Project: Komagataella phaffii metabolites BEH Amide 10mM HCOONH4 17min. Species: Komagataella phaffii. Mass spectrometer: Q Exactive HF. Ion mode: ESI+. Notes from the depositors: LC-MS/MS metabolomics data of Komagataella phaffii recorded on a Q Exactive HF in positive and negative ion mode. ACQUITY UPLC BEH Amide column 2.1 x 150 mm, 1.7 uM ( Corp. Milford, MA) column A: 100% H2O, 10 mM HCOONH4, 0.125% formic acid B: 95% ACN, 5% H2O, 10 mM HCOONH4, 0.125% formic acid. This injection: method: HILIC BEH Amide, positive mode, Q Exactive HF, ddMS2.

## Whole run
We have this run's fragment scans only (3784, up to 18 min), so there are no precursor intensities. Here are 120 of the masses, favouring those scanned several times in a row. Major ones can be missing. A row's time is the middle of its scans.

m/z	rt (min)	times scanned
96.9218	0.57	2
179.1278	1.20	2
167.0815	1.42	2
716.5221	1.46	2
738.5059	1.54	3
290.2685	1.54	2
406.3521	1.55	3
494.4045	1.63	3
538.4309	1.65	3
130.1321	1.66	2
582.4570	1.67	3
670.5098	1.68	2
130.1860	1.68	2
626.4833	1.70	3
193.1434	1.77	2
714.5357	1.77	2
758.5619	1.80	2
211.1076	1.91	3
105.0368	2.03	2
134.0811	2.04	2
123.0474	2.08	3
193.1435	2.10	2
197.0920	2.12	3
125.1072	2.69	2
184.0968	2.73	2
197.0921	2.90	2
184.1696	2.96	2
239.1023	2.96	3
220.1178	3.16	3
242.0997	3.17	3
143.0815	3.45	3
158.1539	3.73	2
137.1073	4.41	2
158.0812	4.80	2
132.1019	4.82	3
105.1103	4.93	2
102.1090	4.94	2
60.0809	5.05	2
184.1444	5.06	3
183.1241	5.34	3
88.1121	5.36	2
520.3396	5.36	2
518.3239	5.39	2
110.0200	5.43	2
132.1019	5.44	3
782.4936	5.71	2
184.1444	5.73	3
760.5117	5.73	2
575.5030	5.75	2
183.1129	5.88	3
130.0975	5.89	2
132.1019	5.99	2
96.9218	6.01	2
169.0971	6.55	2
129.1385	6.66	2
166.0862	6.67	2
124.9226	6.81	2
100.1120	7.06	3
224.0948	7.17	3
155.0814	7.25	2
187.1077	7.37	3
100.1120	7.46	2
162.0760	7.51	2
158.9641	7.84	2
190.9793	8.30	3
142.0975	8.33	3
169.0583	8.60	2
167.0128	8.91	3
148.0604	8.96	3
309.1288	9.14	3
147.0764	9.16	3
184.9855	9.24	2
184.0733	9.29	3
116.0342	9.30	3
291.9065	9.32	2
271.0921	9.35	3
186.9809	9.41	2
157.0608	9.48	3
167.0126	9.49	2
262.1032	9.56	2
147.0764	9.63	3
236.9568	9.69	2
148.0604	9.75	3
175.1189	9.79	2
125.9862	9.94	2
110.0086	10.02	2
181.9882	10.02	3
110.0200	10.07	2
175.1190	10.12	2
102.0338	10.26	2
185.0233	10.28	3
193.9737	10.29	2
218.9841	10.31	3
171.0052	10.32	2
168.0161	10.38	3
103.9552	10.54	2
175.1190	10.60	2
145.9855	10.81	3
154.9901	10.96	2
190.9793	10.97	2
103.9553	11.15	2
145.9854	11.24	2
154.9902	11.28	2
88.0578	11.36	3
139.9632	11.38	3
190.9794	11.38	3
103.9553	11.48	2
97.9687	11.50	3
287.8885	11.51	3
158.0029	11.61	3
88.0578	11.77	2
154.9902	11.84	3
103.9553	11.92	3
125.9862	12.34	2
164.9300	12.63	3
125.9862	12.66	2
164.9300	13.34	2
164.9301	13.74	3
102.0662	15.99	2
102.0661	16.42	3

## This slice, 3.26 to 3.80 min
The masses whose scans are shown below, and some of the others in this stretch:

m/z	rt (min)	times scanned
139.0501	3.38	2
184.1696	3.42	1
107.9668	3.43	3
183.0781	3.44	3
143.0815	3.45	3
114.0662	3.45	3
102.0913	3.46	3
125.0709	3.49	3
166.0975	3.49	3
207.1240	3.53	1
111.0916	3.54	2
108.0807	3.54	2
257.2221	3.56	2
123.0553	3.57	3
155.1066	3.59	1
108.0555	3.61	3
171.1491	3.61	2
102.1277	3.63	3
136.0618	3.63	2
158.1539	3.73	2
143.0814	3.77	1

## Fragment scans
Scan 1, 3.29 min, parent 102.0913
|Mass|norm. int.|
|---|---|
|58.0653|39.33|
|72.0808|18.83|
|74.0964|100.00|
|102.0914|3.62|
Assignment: Composition C5H12NO+; not identified further. Confidence 0.94.
Peak formulas, by exact mass: 58.0653 C3H8N+; 72.0808 C4H10N+; 74.0964 C4H12N+; 102.0914 C5H12NO+ precursor

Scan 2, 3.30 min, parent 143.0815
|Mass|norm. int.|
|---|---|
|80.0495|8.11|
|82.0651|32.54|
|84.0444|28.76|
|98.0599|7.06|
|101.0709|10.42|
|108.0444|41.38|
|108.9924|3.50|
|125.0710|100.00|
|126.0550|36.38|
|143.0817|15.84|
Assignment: C6H11N2O2+; most likely C6H10N2O2 as [M+H]+. No structure assigned. Confidence 0.97.
Peak formulas, by exact mass: 80.0495 C5H6N+; 82.0651 C5H8N+; 84.0444 C4H6NO+; 98.0599 C5H8NO+; 101.0709 C4H9N2O+; 108.0444 C6H6NO+; 125.0710 C6H9N2O+; 126.0550 C6H8NO2+; 143.0817 C6H11N2O2+ precursor

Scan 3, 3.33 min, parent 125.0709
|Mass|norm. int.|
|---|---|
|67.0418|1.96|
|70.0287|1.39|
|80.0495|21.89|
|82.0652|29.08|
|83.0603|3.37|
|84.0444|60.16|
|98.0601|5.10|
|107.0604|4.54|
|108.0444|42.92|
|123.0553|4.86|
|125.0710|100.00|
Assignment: Composition C6H9N2O+; not identified further. Confidence 1.00.
Peak formulas, by exact mass: 80.0495 C5H6N+; 82.0652 C5H8N+; 83.0603 C4H7N2+; 84.0444 C4H6NO+; 98.0601 C5H8NO+; 107.0604 C6H7N2+; 108.0444 C6H6NO+; 125.0710 C6H9N2O+ precursor

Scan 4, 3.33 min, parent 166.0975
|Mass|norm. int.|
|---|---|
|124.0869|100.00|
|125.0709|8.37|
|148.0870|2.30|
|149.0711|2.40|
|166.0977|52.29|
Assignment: C8H12N3O+; most likely C8H11N3O as [M+H]+. No structure assigned. Confidence 0.99. Class: Organonitrogen compounds.
Possible structures for C8H11N3O [M+H]+ (probability): N-(4,6-dimethylpyrimidin-2-yl)acetamide, CC(=O)Nc1nc(C)cc(C)n1: 5%; N-(2,5-dimethylpyrimidin-4-yl)acetamide, CC(=O)Nc1nc(C)ncc1C (in silico): 5%; none of these: 90%
Peak formulas, by exact mass: 124.0869 C6H10N3+; 125.0709 C6H9N2O+; 166.0977 C8H12N3O+ precursor

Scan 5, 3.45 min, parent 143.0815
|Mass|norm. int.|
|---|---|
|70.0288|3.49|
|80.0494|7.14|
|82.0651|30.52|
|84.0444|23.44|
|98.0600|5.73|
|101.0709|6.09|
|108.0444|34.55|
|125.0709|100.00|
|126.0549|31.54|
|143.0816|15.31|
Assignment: C6H11N2O2+; most likely C6H10N2O2 as [M+H]+. No structure assigned. Confidence 0.97.
Peak formulas, by exact mass: 80.0494 C5H6N+; 82.0651 C5H8N+; 84.0444 C4H6NO+; 98.0600 C5H8NO+; 101.0709 C4H9N2O+; 108.0444 C6H6NO+; 125.0709 C6H9N2O+; 126.0549 C6H8NO2+; 143.0816 C6H11N2O2+ precursor

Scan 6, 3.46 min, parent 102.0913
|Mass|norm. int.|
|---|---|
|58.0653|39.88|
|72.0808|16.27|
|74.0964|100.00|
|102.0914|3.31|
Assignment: Composition C5H12NO+; not identified further. Confidence 0.94.
Peak formulas, by exact mass: 58.0653 C3H8N+; 72.0808 C4H10N+; 74.0964 C4H12N+; 102.0914 C5H12NO+ precursor

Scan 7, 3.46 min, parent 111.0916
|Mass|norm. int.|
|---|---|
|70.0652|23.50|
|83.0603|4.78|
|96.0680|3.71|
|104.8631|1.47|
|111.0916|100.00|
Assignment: Composition C6H11N2+; not identified further. Confidence 0.99.
Peak formulas, by exact mass: 70.0652 C4H8N+; 83.0603 C4H7N2+; 111.0916 C6H11N2+ precursor

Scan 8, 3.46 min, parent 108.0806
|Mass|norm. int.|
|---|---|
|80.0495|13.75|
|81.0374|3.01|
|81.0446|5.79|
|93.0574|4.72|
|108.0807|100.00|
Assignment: Composition C7H10N+; not identified further. Confidence 1.00.
Possible structures for C7H9N [M+H]+ (probability): 3-ethylpyridine, CCc1cccnc1: 14%; none of these: 86%
Peak formulas, by exact mass: 80.0495 C5H6N+; 93.0574 C6H7N+•; 108.0807 C7H10N+ precursor

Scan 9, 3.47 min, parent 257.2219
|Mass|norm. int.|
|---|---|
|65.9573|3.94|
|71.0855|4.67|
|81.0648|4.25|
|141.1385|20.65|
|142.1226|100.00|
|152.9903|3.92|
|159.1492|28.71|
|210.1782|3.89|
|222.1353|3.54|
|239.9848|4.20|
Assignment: C14H29N2O2+; most likely C14H28N2O2 as [M+H]+. No structure assigned. Confidence 0.96. Class: Fatty Acyls.
Possible structures for C14H28N2O2 [M+H]+ (probability): N-[2-(hexanoylamino)ethyl]hexanamide, CCCCCC(=O)NCCNC(=O)CCCCC: 20%; 2-ethyl-N-[2-(2-ethylbutanoylamino)ethyl]butanamide, CCC(CC)C(=O)NCCNC(=O)C(CC)CC: 6%; none of these: 74%
Peak formulas, by exact mass: 71.0855 C5H11+; 141.1385 C8H17N2+; 142.1226 C8H16NO+; 159.1492 C8H19N2O+

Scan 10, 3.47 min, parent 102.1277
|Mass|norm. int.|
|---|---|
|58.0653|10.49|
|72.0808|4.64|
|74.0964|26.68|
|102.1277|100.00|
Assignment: C6H16N+; most likely C6H15N as [M+H]+. No structure assigned. Confidence 0.92. Class: Organonitrogen compounds.
Possible structures for C6H15N [M+H]+ (probability): Triethylamine, CCN(CC)CC: 45%; none of these: 55%
Peak formulas, by exact mass: 58.0653 C3H8N+; 72.0808 C4H10N+; 74.0964 C4H12N+; 102.1277 C6H16N+ precursor

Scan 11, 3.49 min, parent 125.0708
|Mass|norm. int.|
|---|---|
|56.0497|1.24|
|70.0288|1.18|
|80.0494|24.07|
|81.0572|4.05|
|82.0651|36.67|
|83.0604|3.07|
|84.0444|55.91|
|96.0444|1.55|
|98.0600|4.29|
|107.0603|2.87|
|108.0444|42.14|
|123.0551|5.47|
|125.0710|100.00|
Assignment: Composition C6H9N2O+; not identified further. Confidence 1.00.
Peak formulas, by exact mass: 80.0494 C5H6N+; 82.0651 C5H8N+; 83.0604 C4H7N2+; 84.0444 C4H6NO+; 98.0600 C5H8NO+; 107.0603 C6H7N2+; 108.0444 C6H6NO+; 125.0710 C6H9N2O+ precursor

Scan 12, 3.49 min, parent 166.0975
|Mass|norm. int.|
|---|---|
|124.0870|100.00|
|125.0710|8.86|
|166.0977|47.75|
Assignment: C8H12N3O+; most likely C8H11N3O as [M+H]+. No structure assigned. Confidence 0.99. Class: Organonitrogen compounds.
Possible structures for C8H11N3O [M+H]+ (probability): N-(4,6-dimethylpyrimidin-2-yl)acetamide, CC(=O)Nc1nc(C)cc(C)n1: 5%; N-(2,5-dimethylpyrimidin-4-yl)acetamide, CC(=O)Nc1nc(C)ncc1C (in silico): 5%; none of these: 90%
Peak formulas, by exact mass: 124.0870 C6H10N3+; 125.0710 C6H9N2O+; 166.0977 C8H12N3O+ precursor

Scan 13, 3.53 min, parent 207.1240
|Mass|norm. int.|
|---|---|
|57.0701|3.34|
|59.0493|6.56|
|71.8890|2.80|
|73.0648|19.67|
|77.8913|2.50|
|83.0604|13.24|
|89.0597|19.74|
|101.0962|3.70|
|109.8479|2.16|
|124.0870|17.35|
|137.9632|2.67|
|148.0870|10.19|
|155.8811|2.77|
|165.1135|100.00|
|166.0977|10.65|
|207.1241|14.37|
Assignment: Composition C10H15N4O+; not identified further. Confidence 0.99.
Peak formulas, by exact mass: 59.0493 C3H7O+; 73.0648 C4H9O+; 83.0604 C4H7N2+; 124.0870 C6H10N3+; 148.0870 C8H10N3+; 165.1135 C8H13N4+; 166.0977 C8H12N3O+; 207.1241 C10H15N4O+ precursor

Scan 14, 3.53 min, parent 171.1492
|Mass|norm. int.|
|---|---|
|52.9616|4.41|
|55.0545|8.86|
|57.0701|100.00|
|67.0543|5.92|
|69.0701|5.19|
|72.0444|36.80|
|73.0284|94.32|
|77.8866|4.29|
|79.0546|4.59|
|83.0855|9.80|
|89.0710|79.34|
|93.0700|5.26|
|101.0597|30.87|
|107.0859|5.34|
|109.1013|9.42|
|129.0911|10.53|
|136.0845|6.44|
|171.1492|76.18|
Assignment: C9H19N2O+; most likely C9H18N2O as [M+H]+. No structure assigned. Confidence 0.98.
Possible structures for C9H18N2O [M+H]+ (probability): 3-Cyclohexyl-1,1-dimethylurea, CN(C)C(=O)NC1CCCCC1: 27%; N,N,4,4,6-pentamethyl-5,6-dihydro-1,3-oxazin-2-amine, CC1CC(C)(C)N=C(N(C)C)O1: 5%; none of these: 68%
Peak formulas, by exact mass: 55.0545 C4H7+; 57.0701 C4H9+; 67.0543 C5H7+; 69.0701 C5H9+; 72.0444 C3H6NO+; 79.0546 C6H7+; 83.0855 C6H11+; 89.0710 C3H9N2O+; 93.0700 C7H9+; 107.0859 C8H11+; 109.1013 C8H13+; 171.1492 C9H19N2O+ precursor

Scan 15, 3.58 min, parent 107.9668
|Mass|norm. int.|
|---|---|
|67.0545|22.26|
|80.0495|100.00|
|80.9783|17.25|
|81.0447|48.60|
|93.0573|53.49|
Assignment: No confident formula. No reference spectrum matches.

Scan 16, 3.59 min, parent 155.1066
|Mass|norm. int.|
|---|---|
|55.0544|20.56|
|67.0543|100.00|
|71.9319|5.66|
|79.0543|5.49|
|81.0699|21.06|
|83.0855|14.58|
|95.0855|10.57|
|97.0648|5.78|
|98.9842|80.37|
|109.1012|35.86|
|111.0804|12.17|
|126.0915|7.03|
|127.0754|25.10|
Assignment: C9H15O2+; most likely C9H14O2 as [M+H]+. No structure assigned. Confidence 0.94.
Peak formulas, by exact mass: 55.0544 C4H7+; 67.0543 C5H7+; 79.0543 C6H7+; 81.0699 C6H9+; 83.0855 C6H11+; 95.0855 C7H11+; 97.0648 C6H9O+; 109.1012 C8H13+; 111.0804 C7H11O+; 127.0754 C7H11O2+

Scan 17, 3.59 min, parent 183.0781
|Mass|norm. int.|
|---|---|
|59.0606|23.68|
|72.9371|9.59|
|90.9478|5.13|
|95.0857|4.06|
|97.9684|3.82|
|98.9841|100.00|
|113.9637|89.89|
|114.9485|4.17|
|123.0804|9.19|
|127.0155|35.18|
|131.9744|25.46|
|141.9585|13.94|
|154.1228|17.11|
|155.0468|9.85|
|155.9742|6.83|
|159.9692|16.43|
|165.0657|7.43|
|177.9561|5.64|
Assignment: Composition C6H16O4P+; not identified further. A better scan would help confirm this. Some main peaks are unassigned, so the spectrum may be mixed.

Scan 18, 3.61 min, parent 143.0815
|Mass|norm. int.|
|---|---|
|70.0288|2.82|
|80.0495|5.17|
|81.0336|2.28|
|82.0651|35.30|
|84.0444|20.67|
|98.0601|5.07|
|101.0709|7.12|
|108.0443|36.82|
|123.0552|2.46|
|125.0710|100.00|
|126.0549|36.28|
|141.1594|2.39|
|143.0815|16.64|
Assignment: C6H11N2O2+; most likely C6H10N2O2 as [M+H]+. No structure assigned. Confidence 0.97.
Peak formulas, by exact mass: 80.0495 C5H6N+; 82.0651 C5H8N+; 84.0444 C4H6NO+; 98.0601 C5H8NO+; 101.0709 C4H9N2O+; 108.0443 C6H6NO+; 125.0710 C6H9N2O+; 126.0549 C6H8NO2+; 143.0815 C6H11N2O2+ precursor

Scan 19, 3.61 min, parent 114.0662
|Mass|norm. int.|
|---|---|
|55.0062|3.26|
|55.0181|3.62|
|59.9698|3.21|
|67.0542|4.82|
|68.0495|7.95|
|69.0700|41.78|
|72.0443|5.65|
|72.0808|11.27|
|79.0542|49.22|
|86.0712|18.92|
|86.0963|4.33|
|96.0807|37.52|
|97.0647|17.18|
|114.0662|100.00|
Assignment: Composition C4H8N3O+; not identified further.

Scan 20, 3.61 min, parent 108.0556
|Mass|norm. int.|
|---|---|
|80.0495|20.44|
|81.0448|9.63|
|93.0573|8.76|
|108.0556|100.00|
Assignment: C5H6N3+; most likely C5H5N3 as [M+H]+. No structure assigned.

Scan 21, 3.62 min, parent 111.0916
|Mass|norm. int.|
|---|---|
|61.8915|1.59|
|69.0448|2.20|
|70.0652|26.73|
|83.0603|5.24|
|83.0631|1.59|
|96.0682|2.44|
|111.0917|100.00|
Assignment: Composition C6H11N2+; not identified further. Confidence 1.00.
Peak formulas, by exact mass: 69.0448 C3H5N2+; 70.0652 C4H8N+; 83.0603 C4H7N2+; 111.0917 C6H11N2+ precursor

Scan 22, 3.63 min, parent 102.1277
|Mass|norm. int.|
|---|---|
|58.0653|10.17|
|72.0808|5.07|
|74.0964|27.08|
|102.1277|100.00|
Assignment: C6H16N+; most likely C6H15N as [M+H]+. No structure assigned. Confidence 0.92.
Possible structures for C6H15N [M+H]+ (probability): Triethylamine, CCN(CC)CC: 45%; none of these: 55%
Peak formulas, by exact mass: 58.0653 C3H8N+; 72.0808 C4H10N+; 74.0964 C4H12N+; 102.1277 C6H16N+ precursor

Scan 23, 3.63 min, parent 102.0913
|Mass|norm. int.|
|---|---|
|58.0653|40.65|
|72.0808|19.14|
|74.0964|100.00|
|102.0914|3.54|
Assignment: Composition C5H12NO+; not identified further. Confidence 0.94.
Peak formulas, by exact mass: 58.0653 C3H8N+; 72.0808 C4H10N+; 74.0964 C4H12N+; 102.0914 C5H12NO+ precursor

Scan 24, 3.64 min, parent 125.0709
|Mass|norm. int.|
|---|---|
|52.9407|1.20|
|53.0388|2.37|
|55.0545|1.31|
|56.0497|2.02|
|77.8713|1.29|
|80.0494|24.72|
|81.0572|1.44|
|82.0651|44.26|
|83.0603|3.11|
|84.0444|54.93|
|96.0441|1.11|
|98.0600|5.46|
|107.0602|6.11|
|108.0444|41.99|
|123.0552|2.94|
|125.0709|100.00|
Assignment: Composition C6H9N2O+; not identified further. Confidence 1.00.
Peak formulas, by exact mass: 53.0388 C4H5+; 80.0494 C5H6N+; 82.0651 C5H8N+; 83.0603 C4H7N2+; 84.0444 C4H6NO+; 98.0600 C5H8NO+; 107.0602 C6H7N2+; 108.0444 C6H6NO+; 125.0709 C6H9N2O+ precursor

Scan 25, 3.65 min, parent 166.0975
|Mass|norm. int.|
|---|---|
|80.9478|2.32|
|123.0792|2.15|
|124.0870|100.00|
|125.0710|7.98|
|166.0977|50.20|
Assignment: C8H12N3O+; most likely C8H11N3O as [M+H]+. No structure assigned. Confidence 0.99.
Possible structures for C8H11N3O [M+H]+ (probability): N-(2,5-dimethylpyrimidin-4-yl)acetamide, CC(=O)Nc1nc(C)ncc1C (in silico): 8%; N-(2,6-dimethylpyrimidin-4-yl)acetamide, CC(=O)Nc1cc(C)nc(C)n1 (in silico): 6%; N-(4,6-dimethylpyrimidin-2-yl)acetamide, CC(=O)Nc1nc(C)cc(C)n1: 6%; none of these: 80%
Peak formulas, by exact mass: 124.0870 C6H10N3+; 125.0710 C6H9N2O+; 166.0977 C8H12N3O+ precursor

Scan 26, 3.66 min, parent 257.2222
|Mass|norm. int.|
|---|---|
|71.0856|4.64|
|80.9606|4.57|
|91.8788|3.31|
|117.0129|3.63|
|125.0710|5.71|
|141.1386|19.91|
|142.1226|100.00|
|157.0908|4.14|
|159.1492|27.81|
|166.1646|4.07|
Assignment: C14H29N2O2+; most likely C14H28N2O2 as [M+H]+. No structure assigned. Confidence 0.96.
Possible structures for C14H28N2O2 [M+H]+ (probability): N-[2-(hexanoylamino)ethyl]hexanamide, CCCCCC(=O)NCCNC(=O)CCCCC: 20%; 2-ethyl-N-[2-(2-ethylbutanoylamino)ethyl]butanamide, CCC(CC)C(=O)NCCNC(=O)C(CC)CC: 6%; none of these: 74%
Peak formulas, by exact mass: 71.0856 C5H11+; 125.0710 C6H9N2O+; 141.1386 C8H17N2+; 142.1226 C8H16NO+; 159.1492 C8H19N2O+

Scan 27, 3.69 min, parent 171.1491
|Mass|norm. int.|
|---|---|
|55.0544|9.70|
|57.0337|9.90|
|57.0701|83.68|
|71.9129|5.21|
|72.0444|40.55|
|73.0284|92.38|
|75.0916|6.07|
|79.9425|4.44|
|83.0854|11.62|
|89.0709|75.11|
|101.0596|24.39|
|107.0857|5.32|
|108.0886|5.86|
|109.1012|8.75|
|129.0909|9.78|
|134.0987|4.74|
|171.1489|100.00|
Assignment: Composition C9H19N2O+; not identified further. Confidence 0.99.
Peak formulas, by exact mass: 55.0544 C4H7+; 57.0337 C3H5O+; 57.0701 C4H9+; 72.0444 C3H6NO+; 75.0916 C3H11N2+; 83.0854 C6H11+; 89.0709 C3H9N2O+; 107.0857 C8H11+; 109.1012 C8H13+; 171.1489 C9H19N2O+ precursor

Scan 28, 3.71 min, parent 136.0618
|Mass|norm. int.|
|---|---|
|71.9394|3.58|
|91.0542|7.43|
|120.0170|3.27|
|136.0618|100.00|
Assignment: Ion formula probably C5H6N5+.

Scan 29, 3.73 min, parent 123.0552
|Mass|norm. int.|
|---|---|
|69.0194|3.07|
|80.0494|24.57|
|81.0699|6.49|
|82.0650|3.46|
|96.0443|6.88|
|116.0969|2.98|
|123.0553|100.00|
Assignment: [M+H]+ of C6H6N2O; a weak lead is Nicotinamide, NC(=O)c1cccnc1 or something close to it. Confidence 0.56. Class: Pyridines and derivatives.
Possible structures for C6H6N2O [M+H]+ (probability): Nicotinamide, NC(=O)c1cccnc1: 36%; Isonicotinamide, NC(=O)c1ccncc1: 15%; none of these: 49%
Peak formulas, by exact mass: 80.0494 C5H6N+; 96.0443 C5H6NO+; 123.0553 C6H7N2O+ precursor

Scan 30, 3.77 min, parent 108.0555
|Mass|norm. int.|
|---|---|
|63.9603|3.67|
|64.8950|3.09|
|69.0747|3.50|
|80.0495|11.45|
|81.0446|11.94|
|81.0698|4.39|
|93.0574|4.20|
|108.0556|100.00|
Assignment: Ion formula probably C5H6N3+. This spectrum alone may not be enough to confirm it.

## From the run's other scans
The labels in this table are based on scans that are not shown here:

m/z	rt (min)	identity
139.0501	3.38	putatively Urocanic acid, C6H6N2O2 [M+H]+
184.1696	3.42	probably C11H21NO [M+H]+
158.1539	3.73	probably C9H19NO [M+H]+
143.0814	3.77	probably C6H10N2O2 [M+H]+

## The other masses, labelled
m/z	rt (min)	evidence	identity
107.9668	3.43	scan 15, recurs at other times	no label (perhaps background, or a peak's tail)
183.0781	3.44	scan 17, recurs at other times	probably C6H16O4P+ (the spectrum may be mixed) (perhaps background, or a peak's tail)
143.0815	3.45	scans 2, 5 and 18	probably C6H10N2O2 [M+H]+
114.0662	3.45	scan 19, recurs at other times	probably C4H8N3O+ (perhaps background, or a peak's tail)
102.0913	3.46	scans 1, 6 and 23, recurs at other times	C5H12NO+ (perhaps background, or a peak's tail)
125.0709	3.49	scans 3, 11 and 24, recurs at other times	C6H9N2O+ (perhaps background, or a peak's tail)
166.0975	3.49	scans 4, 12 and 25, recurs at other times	probably C8H11N3O [M+H]+ (perhaps background, or a peak's tail)
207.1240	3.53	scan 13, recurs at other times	C10H15N4O+ (perhaps background, or a peak's tail)
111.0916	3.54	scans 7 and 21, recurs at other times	C6H11N2+ (perhaps background, or a peak's tail)
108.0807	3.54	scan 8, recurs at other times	C7H10N+ (perhaps background, or a peak's tail)
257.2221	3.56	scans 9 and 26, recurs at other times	probably C14H28N2O2 [M+H]+ (perhaps background, or a peak's tail)
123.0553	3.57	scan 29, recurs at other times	tentatively Nicotinamide or an isomer, C6H6N2O [M+H]+ (perhaps background, or a peak's tail)
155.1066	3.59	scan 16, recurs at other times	probably C9H14O2 [M+H]+ (perhaps background, or a peak's tail)
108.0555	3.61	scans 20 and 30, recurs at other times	probably C5H5N3 [M+H]+ (perhaps background, or a peak's tail)
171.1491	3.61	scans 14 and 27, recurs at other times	probably C9H18N2O [M+H]+ (perhaps background, or a peak's tail)
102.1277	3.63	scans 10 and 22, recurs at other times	probably C6H15N [M+H]+ (perhaps background, or a peak's tail)
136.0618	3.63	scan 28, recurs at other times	tentatively C5H6N5+ (perhaps background, or a peak's tail)